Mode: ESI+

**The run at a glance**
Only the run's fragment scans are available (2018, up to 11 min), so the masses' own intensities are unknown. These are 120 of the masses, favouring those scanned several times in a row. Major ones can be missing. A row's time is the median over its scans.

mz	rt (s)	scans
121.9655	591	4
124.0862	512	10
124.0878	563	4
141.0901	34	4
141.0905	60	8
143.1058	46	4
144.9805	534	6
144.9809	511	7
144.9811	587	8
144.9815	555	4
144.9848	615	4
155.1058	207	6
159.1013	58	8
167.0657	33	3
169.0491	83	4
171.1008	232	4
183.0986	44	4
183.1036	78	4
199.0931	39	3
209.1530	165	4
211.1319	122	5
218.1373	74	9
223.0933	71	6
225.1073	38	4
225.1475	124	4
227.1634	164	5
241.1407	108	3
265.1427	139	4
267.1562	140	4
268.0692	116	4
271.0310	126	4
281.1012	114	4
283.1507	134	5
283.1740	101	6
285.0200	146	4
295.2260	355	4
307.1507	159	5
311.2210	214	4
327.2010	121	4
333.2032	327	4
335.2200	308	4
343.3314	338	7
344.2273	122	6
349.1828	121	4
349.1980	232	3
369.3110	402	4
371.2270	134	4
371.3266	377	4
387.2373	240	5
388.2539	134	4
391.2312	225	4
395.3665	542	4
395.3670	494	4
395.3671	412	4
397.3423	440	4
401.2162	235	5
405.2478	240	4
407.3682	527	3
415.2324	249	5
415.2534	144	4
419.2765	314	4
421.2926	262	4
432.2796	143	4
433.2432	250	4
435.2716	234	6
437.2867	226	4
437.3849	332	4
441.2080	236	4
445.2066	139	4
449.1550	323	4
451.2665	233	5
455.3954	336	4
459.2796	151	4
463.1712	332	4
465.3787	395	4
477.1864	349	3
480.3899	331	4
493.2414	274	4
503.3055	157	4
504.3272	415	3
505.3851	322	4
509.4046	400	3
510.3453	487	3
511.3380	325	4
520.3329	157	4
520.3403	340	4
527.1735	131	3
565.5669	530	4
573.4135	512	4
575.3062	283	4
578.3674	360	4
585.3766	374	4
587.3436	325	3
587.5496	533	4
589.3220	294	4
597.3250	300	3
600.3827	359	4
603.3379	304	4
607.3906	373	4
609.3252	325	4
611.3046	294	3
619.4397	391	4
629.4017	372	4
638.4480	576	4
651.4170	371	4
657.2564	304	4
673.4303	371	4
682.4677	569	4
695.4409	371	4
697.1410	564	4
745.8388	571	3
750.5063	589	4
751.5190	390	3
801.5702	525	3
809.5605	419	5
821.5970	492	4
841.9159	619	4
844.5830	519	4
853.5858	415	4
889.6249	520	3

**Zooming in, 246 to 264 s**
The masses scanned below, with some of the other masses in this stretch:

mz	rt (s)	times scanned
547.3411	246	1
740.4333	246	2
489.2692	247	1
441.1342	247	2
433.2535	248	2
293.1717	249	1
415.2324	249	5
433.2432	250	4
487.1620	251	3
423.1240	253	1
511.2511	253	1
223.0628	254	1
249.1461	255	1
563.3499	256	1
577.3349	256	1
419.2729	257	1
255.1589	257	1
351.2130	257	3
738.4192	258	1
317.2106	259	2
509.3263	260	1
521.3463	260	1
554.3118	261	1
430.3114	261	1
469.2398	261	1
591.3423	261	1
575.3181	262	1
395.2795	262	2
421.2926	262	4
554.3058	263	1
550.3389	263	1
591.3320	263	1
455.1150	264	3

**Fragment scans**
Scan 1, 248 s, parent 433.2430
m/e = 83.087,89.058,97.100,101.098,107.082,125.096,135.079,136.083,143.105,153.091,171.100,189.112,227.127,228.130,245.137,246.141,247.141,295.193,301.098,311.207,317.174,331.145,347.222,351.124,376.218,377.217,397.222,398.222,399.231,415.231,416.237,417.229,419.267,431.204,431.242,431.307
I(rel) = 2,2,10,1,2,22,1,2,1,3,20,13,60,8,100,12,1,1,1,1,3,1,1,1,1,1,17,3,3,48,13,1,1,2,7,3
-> Ion formula probably C21H37O9+.
Fragment ions: 415.231 C21H35O8+ (H2O lost) | 397.222 C21H33O7+ (2 H2O lost) | 245.137 C12H21O5+ | 227.127 C12H19O4+ | 189.112 C9H17O4+ | 171.100 C9H15O3+ | 125.096 C8H13O+ | 97.100 C7H13+

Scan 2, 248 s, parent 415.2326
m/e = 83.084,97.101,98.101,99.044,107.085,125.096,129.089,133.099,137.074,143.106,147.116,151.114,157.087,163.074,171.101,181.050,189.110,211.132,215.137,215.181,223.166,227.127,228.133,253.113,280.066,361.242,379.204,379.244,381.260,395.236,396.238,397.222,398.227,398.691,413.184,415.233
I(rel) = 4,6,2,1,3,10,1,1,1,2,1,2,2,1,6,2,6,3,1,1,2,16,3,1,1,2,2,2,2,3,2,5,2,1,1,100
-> Ion formula probably C21H35O8+. Another ion of the same compound would help confirm this. (p = 0.79).
Fragment ions: 415.233 C21H35O8+ (precursor) | 397.222 C21H33O7+ (H2O lost) | 227.127 C12H19O4+ | 211.132 C12H19O3+ | 181.050 C9H9O4+ | 171.101 C9H15O3+ | 163.074 C10H11O2+ | 147.116 C11H15+ | 143.106 C8H15O2+ | 125.096 C8H13O+ | 107.085 C8H11+ | 99.044 C5H7O2+ | 97.101 C7H13+

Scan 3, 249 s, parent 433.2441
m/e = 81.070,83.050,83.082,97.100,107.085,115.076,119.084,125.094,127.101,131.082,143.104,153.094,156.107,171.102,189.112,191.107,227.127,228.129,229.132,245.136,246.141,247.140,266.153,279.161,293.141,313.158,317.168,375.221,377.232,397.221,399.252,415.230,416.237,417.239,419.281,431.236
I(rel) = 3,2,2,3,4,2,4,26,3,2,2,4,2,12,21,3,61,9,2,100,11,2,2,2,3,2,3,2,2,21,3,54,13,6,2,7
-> Ion formula probably C21H37O9+. A better scan would help confirm this.

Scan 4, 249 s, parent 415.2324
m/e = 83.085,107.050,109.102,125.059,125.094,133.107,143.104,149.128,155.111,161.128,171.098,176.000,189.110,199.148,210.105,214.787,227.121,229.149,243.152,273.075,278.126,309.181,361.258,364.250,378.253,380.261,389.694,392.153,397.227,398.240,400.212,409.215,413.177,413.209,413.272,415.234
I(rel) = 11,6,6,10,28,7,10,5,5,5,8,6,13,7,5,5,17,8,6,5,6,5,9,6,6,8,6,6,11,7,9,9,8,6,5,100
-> Ion formula probably C21H35O8+.

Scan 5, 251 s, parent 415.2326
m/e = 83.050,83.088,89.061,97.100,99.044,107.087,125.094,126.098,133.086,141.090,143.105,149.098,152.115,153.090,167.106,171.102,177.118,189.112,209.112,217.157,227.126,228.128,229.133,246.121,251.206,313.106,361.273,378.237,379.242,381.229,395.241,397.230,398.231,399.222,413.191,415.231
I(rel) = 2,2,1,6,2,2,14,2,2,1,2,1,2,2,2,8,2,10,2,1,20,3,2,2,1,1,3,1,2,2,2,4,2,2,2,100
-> Ion formula probably C21H35O8+. Another ion of the same compound would help confirm this.

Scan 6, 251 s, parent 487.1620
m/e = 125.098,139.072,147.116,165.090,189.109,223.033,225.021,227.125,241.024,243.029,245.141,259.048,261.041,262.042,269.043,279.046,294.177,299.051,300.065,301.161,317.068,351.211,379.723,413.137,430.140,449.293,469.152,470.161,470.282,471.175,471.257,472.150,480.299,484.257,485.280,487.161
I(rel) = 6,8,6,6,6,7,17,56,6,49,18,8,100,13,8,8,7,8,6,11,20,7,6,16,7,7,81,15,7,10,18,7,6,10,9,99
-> Fragments with one fitting formula: 147.116 C11H15+. Formula candidates: C21H28N4NaO6S+, score 0.16. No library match.

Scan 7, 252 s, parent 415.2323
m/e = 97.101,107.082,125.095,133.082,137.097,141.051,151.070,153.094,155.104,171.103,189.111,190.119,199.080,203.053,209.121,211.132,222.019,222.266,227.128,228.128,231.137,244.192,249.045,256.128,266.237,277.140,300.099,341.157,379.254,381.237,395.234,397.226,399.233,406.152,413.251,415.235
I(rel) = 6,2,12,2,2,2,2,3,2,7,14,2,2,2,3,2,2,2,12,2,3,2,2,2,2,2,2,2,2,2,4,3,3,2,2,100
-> Neutral losses: HCl to 379.254. Fragments with one fitting formula: 97.101 C7H13+. No confident formula. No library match.

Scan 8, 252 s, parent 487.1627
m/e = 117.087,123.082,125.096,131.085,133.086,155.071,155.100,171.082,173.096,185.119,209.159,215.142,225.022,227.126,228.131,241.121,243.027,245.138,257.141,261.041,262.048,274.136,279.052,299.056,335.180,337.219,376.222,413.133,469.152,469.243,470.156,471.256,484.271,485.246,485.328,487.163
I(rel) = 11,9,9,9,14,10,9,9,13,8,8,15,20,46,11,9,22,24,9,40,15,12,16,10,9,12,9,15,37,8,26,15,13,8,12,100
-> Neutral losses: H2O to 469.152. Fragments with one fitting formula: 133.086 C6H13O3+, 131.085 C10H11+, 125.096 C8H13O+. Often a marker: 133.086 (polyethylene glycol unit); isomers are possible. No confident formula. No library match.

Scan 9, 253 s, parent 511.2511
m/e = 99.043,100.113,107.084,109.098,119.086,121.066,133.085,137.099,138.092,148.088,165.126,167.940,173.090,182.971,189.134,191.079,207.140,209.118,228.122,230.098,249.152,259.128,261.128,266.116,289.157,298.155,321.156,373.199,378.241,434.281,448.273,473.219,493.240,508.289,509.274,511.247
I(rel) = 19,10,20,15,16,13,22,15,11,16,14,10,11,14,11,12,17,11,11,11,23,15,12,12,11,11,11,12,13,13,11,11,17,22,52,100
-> Neutral losses: H2O to 493.240. Fragments with one fitting formula: 138.092 C8H12NO+. No confident formula. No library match.

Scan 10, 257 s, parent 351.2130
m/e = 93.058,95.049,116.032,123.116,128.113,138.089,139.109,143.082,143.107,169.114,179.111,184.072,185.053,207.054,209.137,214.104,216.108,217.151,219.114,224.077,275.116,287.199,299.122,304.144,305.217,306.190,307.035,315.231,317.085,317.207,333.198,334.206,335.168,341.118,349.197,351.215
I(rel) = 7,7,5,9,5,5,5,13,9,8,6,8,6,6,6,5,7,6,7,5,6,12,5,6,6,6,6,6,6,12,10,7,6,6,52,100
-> Ion formula probably C18H32NaO5+. A better scan would help confirm this.

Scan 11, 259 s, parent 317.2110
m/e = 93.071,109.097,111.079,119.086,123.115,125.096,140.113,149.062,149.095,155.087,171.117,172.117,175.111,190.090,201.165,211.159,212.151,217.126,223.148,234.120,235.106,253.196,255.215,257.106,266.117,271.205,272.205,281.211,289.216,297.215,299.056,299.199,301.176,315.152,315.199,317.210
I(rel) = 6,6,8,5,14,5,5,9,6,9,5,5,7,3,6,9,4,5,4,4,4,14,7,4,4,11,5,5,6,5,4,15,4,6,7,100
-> Likely formula C20H28O3 ([M+H]+, ion C20H29O3+).

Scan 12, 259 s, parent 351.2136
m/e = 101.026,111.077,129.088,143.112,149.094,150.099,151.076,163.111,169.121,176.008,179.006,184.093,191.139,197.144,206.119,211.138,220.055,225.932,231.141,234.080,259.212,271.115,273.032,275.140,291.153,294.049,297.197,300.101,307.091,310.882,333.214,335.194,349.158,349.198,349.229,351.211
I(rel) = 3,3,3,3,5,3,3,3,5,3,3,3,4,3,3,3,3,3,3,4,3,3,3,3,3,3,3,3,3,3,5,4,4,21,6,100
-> Fragments with one fitting formula: 151.076 C9H11O2+. No confident formula. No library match.

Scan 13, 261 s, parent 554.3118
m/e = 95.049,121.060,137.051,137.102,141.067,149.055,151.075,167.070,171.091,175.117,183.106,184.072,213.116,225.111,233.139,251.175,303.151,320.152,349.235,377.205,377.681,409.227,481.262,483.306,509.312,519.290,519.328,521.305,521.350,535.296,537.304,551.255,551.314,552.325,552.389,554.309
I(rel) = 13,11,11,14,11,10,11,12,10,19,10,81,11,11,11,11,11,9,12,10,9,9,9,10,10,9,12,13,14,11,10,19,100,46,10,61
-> Fragments with one fitting formula: 171.091 C11H11N2+, 167.070 C9H11O3+, 95.049 C6H7O+. No confident formula. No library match.

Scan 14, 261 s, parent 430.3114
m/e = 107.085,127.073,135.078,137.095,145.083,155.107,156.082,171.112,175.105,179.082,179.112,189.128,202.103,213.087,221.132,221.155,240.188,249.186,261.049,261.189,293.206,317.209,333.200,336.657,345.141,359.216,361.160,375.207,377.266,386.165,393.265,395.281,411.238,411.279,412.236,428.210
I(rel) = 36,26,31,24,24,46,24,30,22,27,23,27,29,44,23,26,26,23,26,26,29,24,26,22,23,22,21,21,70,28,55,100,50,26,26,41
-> Fragments with one fitting formula: 171.112 C8H15N2O2+, 155.107 C9H15O2+, 107.085 C8H11+. No confident formula. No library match.

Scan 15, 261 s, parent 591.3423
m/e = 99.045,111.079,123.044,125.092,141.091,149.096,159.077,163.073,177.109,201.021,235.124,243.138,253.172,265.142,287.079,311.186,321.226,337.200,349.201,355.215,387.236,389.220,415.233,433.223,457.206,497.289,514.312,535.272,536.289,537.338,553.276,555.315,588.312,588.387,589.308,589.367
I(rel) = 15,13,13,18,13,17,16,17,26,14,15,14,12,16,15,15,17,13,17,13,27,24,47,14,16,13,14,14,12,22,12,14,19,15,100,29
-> Fragments with one fitting formula: 149.096 C10H13O+, 141.091 C8H13O2+, 123.044 C7H7O2+. No confident formula. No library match.

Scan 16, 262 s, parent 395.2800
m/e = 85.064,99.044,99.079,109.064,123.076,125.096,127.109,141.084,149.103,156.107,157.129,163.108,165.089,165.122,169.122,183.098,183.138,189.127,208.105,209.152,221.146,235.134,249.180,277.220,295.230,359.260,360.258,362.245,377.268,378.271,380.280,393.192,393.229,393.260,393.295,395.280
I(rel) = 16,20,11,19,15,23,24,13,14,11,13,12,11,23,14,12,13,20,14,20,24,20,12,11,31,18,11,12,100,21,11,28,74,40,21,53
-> Ion formula probably C23H39O5+.

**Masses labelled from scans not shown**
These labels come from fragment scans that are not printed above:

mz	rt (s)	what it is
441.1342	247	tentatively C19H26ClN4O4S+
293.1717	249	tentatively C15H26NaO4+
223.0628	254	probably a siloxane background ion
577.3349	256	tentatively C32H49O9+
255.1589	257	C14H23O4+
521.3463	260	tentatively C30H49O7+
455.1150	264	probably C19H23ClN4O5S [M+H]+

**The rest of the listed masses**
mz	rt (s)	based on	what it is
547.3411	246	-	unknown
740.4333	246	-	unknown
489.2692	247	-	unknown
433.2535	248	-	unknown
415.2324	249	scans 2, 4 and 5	tentatively C21H35O8+
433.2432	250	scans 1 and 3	tentatively C21H37O9+
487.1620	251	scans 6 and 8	unknown
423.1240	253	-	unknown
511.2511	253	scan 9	unknown
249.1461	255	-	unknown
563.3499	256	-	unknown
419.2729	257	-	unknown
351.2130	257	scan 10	tentatively C18H32NaO5+
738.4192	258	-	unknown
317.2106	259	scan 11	probably C20H28O3 [M+H]+
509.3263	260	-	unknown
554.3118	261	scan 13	unknown
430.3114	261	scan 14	unknown
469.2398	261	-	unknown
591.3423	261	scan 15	unknown
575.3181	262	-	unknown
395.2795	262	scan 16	tentatively C23H39O5+
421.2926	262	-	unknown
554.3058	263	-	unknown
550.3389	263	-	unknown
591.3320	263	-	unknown